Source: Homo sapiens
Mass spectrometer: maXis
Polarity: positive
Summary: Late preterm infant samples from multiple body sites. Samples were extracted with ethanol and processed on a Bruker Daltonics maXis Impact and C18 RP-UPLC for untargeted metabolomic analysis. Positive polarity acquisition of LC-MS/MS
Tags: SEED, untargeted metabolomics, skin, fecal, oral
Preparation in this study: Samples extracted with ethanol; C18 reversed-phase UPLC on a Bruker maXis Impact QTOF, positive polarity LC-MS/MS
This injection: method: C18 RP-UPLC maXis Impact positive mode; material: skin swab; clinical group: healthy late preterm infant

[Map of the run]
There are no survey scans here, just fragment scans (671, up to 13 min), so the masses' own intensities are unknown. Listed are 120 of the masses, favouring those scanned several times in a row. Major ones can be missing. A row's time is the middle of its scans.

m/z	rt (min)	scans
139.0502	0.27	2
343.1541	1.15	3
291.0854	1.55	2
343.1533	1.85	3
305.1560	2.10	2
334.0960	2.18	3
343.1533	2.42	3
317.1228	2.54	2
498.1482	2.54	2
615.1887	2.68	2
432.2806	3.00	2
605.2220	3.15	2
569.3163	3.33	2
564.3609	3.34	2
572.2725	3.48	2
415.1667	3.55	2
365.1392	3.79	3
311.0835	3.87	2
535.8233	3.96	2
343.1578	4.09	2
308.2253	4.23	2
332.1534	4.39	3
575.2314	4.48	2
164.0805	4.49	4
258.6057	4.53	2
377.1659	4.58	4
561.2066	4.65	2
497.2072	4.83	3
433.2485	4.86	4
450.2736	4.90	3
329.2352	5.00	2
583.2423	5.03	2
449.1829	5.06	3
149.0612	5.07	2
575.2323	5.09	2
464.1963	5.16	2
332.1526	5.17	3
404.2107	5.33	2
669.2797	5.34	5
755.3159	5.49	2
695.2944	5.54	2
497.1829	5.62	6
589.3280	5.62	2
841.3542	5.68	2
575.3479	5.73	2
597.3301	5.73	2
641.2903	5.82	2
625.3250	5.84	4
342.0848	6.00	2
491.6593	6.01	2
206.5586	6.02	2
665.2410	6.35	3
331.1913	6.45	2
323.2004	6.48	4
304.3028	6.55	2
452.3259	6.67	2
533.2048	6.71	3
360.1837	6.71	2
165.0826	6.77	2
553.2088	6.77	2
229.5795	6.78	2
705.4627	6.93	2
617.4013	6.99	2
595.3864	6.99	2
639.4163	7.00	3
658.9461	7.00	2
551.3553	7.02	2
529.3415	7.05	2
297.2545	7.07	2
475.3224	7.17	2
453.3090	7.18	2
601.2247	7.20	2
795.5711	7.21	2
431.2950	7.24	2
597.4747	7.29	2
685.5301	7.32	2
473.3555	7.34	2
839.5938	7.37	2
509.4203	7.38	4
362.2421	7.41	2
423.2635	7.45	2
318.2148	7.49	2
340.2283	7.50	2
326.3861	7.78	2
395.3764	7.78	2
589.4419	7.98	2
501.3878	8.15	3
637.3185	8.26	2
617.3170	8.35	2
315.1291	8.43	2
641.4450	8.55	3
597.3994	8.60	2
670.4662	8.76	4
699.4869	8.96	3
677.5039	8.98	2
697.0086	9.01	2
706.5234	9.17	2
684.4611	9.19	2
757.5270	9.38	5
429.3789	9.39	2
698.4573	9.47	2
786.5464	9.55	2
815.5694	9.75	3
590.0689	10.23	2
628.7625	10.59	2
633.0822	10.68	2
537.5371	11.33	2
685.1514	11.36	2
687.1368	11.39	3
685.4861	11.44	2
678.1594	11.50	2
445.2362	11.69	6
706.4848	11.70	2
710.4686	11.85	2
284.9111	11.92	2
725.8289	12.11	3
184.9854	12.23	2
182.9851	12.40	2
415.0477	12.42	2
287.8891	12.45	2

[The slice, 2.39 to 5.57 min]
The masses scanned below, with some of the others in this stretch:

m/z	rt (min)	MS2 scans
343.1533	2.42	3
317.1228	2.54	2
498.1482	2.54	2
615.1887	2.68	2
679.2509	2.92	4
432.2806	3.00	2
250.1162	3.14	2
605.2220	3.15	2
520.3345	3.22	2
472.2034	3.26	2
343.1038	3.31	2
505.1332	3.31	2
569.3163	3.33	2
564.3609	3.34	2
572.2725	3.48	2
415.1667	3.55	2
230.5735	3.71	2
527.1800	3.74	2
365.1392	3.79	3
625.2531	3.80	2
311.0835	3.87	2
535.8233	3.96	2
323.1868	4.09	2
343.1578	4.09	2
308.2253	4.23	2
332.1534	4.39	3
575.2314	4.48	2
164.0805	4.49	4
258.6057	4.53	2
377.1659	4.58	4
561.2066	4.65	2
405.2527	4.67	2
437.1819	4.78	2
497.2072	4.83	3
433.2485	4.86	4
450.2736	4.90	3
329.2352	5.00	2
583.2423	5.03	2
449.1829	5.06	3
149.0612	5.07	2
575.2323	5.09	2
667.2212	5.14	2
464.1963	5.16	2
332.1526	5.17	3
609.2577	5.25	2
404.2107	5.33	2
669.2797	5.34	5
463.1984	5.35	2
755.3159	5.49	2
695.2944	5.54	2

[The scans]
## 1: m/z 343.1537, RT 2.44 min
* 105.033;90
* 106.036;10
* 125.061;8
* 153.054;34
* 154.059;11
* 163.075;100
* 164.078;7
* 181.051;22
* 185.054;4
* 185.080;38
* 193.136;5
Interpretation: Ion C20H23O5+, likely [M+H]+ of C20H22O5; structure open. (p = 0.83).
Assigned peaks:
- m/z 185.080 C9H13O4+
- m/z 181.051 C9H9O4+
- m/z 163.075 C10H11O2+
- m/z 153.054 C8H9O3+
- m/z 125.061 C7H9O2+
- m/z 105.033 C7H5O+

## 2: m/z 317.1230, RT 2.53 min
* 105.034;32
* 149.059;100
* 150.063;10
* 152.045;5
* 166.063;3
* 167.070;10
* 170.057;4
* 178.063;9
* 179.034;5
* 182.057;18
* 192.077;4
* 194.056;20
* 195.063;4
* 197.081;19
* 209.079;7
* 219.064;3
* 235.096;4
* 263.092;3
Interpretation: [M+H]+ of C18H18O5; best candidate, uncertain: Diethylene glycol dibenzoate, O=C(OCCOCCOC(=O)c1ccccc1)c1ccccc1. The selected precursor is its M+2 isotope peak. (p = 0.67)

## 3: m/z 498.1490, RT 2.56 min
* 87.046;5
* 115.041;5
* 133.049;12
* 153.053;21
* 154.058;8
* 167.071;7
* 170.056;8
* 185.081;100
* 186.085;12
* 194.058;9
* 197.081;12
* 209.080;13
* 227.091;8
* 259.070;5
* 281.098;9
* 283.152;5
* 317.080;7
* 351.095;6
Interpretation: Best ion formula, uncertain: C19H29N3NaO9S+. Another ion of the same compound would help confirm this. (p = 0.77).
Assigned peaks:
- m/z 167.071 C9H11O3+
- m/z 133.049 C5H9O4+
- m/z 115.041 C5H7O3+

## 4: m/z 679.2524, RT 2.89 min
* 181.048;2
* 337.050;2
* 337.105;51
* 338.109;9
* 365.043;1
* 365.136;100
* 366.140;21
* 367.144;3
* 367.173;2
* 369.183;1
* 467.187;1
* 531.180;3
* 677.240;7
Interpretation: Formula candidates: C40H39O10+, score 0.13.

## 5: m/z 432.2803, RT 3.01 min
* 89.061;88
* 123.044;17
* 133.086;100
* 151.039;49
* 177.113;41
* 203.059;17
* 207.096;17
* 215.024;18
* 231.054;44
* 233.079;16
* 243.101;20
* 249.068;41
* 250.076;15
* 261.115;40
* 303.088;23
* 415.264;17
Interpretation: [M+NH4]+ of C18H38O10, probably Nonaethylene glycol, OCCOCCOCCOCCOCCOCCOCCOCCOCCO. (p = 0.79).
Candidates for C18H38O10 [M+NH4]+, with the chance of each:
- 79% Nonaethylene glycol, OCCOCCOCCOCCOCCOCCOCCOCCOCCO
- 21% something else
Assigned peaks:
- m/z 177.113 C8H17O4+
- m/z 151.039 C8H7O3+
- m/z 133.086 C6H13O3+
- m/z 123.044 C7H7O2+
- m/z 89.061 C4H9O2+

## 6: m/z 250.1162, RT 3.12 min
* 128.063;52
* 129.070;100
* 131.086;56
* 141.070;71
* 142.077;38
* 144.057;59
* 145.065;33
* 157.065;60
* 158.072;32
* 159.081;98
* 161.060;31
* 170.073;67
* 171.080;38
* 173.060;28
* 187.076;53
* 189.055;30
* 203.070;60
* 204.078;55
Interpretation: Ion formula C14H17O4+; adduct and structure open. The selected precursor is its M+1 isotope peak. (p = 0.97)

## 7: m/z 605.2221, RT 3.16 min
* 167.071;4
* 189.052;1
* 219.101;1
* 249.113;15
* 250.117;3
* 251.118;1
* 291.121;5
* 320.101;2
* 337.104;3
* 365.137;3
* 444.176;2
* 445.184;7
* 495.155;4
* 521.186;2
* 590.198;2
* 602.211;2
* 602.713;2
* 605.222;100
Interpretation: Tentatively COc1cc(C2c3c(cc(OC)c(OC)c3O)CC(CO)C2COC2OC(CO)C(O)C(O)C2O)cc(OC)c1O or a related isomer (C28H38O13, [M+Na]+). (p = 0.52).
Assigned peaks:
- m/z 605.222 C28H38NaO13+ precursor
- m/z 495.155 C23H27O12+
- m/z 365.137 C20H22NaO5+
- m/z 337.104 C18H18NaO5+
- m/z 249.113 C14H17O4+
- m/z 189.052 C9H10NaO3+
- m/z 167.071 C9H11O3+

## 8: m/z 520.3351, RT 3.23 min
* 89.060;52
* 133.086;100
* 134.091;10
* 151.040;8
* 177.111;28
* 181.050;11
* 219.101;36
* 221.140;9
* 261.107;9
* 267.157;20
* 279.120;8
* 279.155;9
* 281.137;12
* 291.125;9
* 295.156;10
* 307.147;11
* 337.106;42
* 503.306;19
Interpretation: [M+NH4]+ of C22H46O12; best candidate, uncertain: undecaethylene glycol, OCCOCCOCCOCCOCCOCCOCCOCCOCCOCCOCCO. (p = 0.57). Likely class: Organooxygen compounds.
Candidates for C22H46O12 [M+NH4]+, with the chance of each:
- 57% undecaethylene glycol, OCCOCCOCCOCCOCCOCCOCCOCCOCCOCCOCCO
- 3% CCOC(O)COCCOCCOCCOCCOCCOCCOCCOCCOCCO
- 40% something else
Assigned peaks:
- m/z 503.306 C22H47O12+ loss of NH3
- m/z 281.137 C15H21O5+
- m/z 267.157 C15H23O4+
- m/z 221.140 C10H21O5+
- m/z 219.101 C13H15O3+
- m/z 181.050 C9H9O4+
- m/z 177.111 C8H17O4+
- m/z 151.040 C8H7O3+
- m/z 133.086 C6H13O3+
- m/z 89.060 C4H9O2+

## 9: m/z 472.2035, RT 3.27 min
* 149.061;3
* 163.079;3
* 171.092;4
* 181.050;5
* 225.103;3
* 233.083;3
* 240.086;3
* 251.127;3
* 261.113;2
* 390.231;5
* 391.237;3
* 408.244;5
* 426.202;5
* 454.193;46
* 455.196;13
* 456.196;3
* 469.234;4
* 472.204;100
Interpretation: Formula candidates: C22H36NO6P2+, score 0.13. Mass differences fit H2O to 454.193, CH2O2 to 426.202.

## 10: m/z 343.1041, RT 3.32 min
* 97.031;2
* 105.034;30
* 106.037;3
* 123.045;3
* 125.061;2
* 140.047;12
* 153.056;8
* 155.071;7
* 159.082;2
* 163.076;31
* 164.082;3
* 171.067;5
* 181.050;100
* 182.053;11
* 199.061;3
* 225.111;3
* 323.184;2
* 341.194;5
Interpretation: Tentatively COc1cc(C(=O)OCC2OC(O)C(O)C(O)C2O)cc(OC)c1O or a related isomer (C15H20O10, [M+H-H2O]+). (p = 0.51).
Candidates for C15H20O10 [M+H-H2O]+, with the chance of each:
- 30% COc1cc(C(=O)OCC2OC(O)C(O)C(O)C2O)cc(OC)c1O
- 8% Benzoic acid + 1O, 2MeO, O-Hex, COc1cc(C(=O)OC2OC(CO)C(O)C(O)C2O)cc(OC)c1O
- 5% COc1cc(C(=O)OC2C(O)OC(CO)C(O)C2O)cc(OC)c1O
- 4% COc1cc(C(=O)OC2C(O)C(O)OC(CO)C2O)cc(OC)c1O (in silico)
- 53% something else
Assigned peaks:
- m/z 181.050 C9H9O4+
- m/z 171.067 C8H11O4+
- m/z 163.076 C10H11O2+
- m/z 155.071 C8H11O3+
- m/z 153.056 C8H9O3+
- m/z 105.034 C7H5O+

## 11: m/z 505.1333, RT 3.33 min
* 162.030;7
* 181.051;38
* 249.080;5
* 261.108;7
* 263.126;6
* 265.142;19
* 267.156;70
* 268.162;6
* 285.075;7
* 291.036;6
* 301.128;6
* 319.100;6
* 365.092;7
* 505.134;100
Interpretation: Ion formula C22H26NaO12+; adduct and structure open. This scan alone may not settle the call.

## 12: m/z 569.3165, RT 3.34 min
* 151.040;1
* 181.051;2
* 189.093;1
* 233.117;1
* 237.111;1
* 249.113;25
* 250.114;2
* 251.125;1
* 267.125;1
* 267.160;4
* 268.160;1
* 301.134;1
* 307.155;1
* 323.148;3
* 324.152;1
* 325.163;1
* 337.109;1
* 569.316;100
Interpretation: Likely dodecaethylene glycol, OCCOCCOCCOCCOCCOCCOCCOCCOCCOCCOCCOCCO or a close isomer (C24H50O13, [M+Na]+). Another ion of the same compound would help confirm this. (p = 0.71).
Assigned peaks:
- m/z 569.316 C24H50NaO13+ precursor
- m/z 337.109 C11H22NaO10+
- m/z 181.051 C9H9O4+

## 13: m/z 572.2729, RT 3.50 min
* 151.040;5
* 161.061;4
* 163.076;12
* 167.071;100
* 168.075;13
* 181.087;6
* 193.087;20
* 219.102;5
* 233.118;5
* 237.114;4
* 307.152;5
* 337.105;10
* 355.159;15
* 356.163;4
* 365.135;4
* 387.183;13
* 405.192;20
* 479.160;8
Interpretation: Tentatively Ssioriside, COc1cc(CC(CO)C(COC2OCC(O)C(O)C2O)Cc2cc(OC)c(O)c(OC)c2)cc(OC)c1O or a related isomer (C27H38O12, [M+NH4]+). (p = 0.66). Likely class: Lignan glycosides.
Assigned peaks:
- m/z 405.192 C22H29O7+
- m/z 387.183 C15H31O11+
- m/z 355.159 C14H27O10+
- m/z 237.114 C13H17O4+
- m/z 233.118 C14H17O3+
- m/z 219.102 C13H15O3+
- m/z 193.087 C11H13O3+
- m/z 181.087 C10H13O3+
- m/z 167.071 C9H11O3+
- m/z 163.076 C10H11O2+
- m/z 151.040 C8H7O3+

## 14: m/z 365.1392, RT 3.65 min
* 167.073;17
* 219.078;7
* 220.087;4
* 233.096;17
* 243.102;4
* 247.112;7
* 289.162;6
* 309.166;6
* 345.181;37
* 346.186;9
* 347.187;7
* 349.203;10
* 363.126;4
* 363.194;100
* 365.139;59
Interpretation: Best ion formula, uncertain: C20H22NaO5+. This scan alone may not settle the call. Some main peaks are unassigned, so the spectrum may be mixed.

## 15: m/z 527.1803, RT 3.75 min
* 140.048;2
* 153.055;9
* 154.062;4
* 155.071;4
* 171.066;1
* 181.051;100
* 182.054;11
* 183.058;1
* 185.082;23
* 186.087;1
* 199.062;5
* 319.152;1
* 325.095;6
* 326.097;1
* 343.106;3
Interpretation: Tentatively COc1cc(C(=O)OCC2OC(Oc3cc(OC)c(OC)c(OC)c3)C(O)C(O)C2O)cc(OC)c1O or a related isomer (C24H30O13, [M+H]+). (p = 0.53). Likely class: Tannins.
Candidates for C24H30O13 [M+H]+, with the chance of each:
- 12% COc1cc(C(=O)OCC2OC(Oc3cc(OC)c(OC)c(OC)c3)C(O)C(O)C2O)cc(OC)c1O
- 4% COc1cc(OC)c(OC2OC(COC(=O)c3cc(OC)c(O)c(OC)c3)C(O)C(O)C2O)c(OC)c1 (in silico)
- 84% something else
Assigned peaks:
- m/z 325.095 C15H17O8+
- m/z 199.062 C9H11O5+
- m/z 185.082 C9H13O4+
- m/z 181.051 C9H9O4+
- m/z 153.055 C8H9O3+

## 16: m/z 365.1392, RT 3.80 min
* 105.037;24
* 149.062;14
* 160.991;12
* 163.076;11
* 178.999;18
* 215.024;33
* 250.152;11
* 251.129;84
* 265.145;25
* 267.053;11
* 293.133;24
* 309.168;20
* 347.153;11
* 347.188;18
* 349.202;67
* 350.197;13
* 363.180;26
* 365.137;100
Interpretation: Best ion formula, uncertain: C20H22NaO5+. This scan alone may not settle the call.

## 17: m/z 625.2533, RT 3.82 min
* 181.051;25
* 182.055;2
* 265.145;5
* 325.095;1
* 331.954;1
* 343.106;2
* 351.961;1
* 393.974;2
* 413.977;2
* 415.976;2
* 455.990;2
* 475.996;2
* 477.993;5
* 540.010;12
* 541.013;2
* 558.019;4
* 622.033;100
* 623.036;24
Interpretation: Best ion formula, uncertain: C30H41O14+. Some main peaks are unassigned, so the spectrum may be mixed.

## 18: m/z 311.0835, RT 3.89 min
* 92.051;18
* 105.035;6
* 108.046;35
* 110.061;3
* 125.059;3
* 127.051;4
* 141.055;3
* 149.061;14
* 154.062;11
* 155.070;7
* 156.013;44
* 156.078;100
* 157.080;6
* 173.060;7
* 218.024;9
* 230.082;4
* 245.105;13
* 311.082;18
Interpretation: [M+H]+ of C12H14N4O4S, probably Sulfadimethoxine, COc1cc(NS(=O)(=O)c2ccc(N)cc2)nc(OC)n1. (p = 0.78).
Candidates for C12H14N4O4S [M+H]+, with the chance of each:
- 78% Sulfadimethoxine, COc1cc(NS(=O)(=O)c2ccc(N)cc2)nc(OC)n1
- 9% sulphamoprine, COc1cc(OC)nc(NS(=O)(=O)c2ccc(N)cc2)n1
- 5% Sulfadoxine, COc1ncnc(NS(=O)(=O)c2ccc(N)cc2)c1OC
- 8% something else
Assigned peaks:
- m/z 311.082 C12H15N4O4S+ precursor
- m/z 245.105 C12H13N4O2+ loss of H2O2S
- m/z 218.024 C6H8N3O4S+ loss of C6H7N
- m/z 156.078 C6H10N3O2+
- m/z 156.013 C6H6NO2S+
- m/z 155.070 C8H11O3+
- m/z 154.062 C6H8N3O2+
- m/z 149.061 C9H9O2+
- m/z 127.051 C5H7N2O2+
- m/z 108.046 C6H6NO+
- m/z 105.035 C7H5O+

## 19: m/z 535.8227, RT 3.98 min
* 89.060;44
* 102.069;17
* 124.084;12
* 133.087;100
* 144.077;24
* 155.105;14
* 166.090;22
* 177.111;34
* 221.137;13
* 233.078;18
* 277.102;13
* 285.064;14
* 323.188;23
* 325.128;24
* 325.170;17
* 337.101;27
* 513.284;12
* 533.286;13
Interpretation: By mass alone: 89.060 C4H9O2+. Commonly read as 89.060 (polyethylene glycol unit), though other structures fit.

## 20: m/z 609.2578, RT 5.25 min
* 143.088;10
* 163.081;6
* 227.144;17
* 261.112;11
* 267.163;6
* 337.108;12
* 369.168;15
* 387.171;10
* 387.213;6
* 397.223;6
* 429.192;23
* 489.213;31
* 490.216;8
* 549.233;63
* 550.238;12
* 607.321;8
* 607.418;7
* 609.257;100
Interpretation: Ion C28H42NaO13+, likely [M+Na]+ of C28H42O13; structure open. This scan alone may not settle the call. (p = 0.90).
Assigned peaks:
- m/z 609.257 C28H42NaO13+ precursor
- m/z 429.192 C22H30NaO7+
- m/z 369.168 C20H26NaO5+
- m/z 337.108 C11H22NaO10+
- m/z 227.144 C16H19O+

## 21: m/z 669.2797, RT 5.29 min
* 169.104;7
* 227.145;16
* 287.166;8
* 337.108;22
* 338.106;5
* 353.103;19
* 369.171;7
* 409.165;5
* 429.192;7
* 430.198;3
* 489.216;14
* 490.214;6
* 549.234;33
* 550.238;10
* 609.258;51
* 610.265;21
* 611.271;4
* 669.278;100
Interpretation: Best ion formula, uncertain: C30H46NaO15+. (p = 0.69).
Assigned peaks:
- m/z 669.278 C30H46NaO15+ precursor
- m/z 429.192 C22H30NaO7+
- m/z 409.165 C15H30NaO11+
- m/z 369.171 C20H26NaO5+
- m/z 287.166 C18H23O3+
- m/z 227.145 C16H19O+

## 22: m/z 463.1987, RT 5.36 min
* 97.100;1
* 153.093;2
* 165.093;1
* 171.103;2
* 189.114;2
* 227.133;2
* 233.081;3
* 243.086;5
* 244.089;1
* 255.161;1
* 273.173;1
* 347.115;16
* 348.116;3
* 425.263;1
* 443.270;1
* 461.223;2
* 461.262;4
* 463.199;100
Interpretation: Best ion formula, uncertain: C22H32NaO9+. This scan alone may not settle the call.

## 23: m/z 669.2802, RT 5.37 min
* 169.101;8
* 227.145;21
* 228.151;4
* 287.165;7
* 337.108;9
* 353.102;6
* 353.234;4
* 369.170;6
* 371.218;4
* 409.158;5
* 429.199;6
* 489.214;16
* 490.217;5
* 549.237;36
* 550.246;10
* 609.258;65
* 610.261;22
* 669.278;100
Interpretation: Best ion formula, uncertain: C30H46NaO15+. This scan alone may not settle the call. (p = 0.72).
Assigned peaks:
- m/z 669.278 C30H46NaO15+ precursor
- m/z 489.214 C24H34NaO9+
- m/z 429.199 C17H33O12+
- m/z 409.158 C13H29O14+
- m/z 369.170 C20H26NaO5+
- m/z 227.145 C16H19O+
- m/z 169.101 C13H13+

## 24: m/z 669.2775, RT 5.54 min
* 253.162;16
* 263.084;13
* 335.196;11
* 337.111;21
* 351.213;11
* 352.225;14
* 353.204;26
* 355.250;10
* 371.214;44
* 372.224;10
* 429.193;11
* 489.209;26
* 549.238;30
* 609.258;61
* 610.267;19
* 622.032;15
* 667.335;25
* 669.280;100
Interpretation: Ion C30H46NaO15+, likely [M+Na]+ of C30H46O15; structure open. (p = 0.71).
Assigned peaks:
- m/z 669.280 C30H46NaO15+ precursor
- m/z 549.238 C28H37O11+
- m/z 489.209 C24H34NaO9+
- m/z 335.196 C21H28NaO2+

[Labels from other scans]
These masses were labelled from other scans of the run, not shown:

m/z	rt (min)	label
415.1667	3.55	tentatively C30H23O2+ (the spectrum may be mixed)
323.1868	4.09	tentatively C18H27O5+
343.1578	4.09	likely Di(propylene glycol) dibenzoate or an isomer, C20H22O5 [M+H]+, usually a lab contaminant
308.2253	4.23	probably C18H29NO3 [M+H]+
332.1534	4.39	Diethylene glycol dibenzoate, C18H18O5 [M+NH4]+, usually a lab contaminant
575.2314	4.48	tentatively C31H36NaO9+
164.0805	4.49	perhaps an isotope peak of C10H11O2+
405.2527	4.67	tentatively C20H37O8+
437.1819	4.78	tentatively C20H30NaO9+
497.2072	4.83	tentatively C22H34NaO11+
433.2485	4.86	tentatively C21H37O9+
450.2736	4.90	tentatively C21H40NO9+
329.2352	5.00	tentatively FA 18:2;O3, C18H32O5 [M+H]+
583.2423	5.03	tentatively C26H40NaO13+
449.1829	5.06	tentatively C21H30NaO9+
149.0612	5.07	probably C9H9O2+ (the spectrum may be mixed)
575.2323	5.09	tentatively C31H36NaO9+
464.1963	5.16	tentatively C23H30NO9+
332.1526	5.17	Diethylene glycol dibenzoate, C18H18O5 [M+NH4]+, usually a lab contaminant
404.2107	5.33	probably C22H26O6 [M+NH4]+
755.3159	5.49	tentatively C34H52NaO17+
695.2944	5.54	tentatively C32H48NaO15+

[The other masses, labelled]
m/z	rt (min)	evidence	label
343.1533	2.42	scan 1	probably C20H22O5 [M+H]+
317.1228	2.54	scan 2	perhaps an isotope peak of C18H19O5+
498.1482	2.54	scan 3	tentatively C19H29N3NaO9S+
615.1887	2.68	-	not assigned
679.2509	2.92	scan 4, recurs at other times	not assigned (perhaps background, or a peak's tail)
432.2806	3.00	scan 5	likely Nonaethylene glycol, C18H38O10 [M+NH4]+, usually a lab contaminant
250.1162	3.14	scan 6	perhaps an isotope peak of C14H17O4+
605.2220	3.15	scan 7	tentatively COc1cc(C2c3c(cc(OC)c(OC)c3O)CC(CO)C2COC2OC(CO)C(O)C(O)C2O)cc(OC)c1O or an isomer, C28H38O13 [M+Na]+
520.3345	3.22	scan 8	tentatively undecaethylene glycol, C22H46O12 [M+NH4]+, usually a lab contaminant
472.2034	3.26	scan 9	not assigned
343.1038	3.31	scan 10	tentatively COc1cc(C(=O)OCC2OC(O)C(O)C(O)C2O)cc(OC)c1O or an isomer, C15H20O10 [M+H-H2O]+
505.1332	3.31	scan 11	probably C22H26NaO12+
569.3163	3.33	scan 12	likely dodecaethylene glycol or an isomer, C24H50O13 [M+Na]+, usually a lab contaminant
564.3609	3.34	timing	probably [M+NH4]+ of the molecule that gives 569.3163 (likely dodecaethylene glycol or an isomer), usually a lab contaminant
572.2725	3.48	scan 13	tentatively Ssioriside or an isomer, C27H38O12 [M+NH4]+
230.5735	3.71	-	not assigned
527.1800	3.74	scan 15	tentatively COc1cc(C(=O)OCC2OC(Oc3cc(OC)c(OC)c(OC)c3)C(O)C(O)C2O)cc(OC)c1O or an isomer, C24H30O13 [M+H]+
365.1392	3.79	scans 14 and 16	tentatively C20H22NaO5+ (the spectrum may be mixed)
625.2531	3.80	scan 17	tentatively C30H41O14+ (the spectrum may be mixed)
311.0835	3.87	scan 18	likely Sulfadimethoxine, C12H14N4O4S [M+H]+, often an added standard
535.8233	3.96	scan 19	not assigned
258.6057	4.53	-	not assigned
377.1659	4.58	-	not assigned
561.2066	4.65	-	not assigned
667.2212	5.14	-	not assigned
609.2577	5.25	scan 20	probably C28H42O13 [M+Na]+
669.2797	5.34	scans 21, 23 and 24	probably C30H46O15 [M+Na]+
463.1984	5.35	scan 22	tentatively C22H32NaO9+

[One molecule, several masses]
- At 3.33 min, 2 masses probably come from one molecule, likely dodecaethylene glycol or an isomer (C24H50O13), usually a lab contaminant: 569.3163 [M+Na]+ and 564.3609 [M+NH4]+.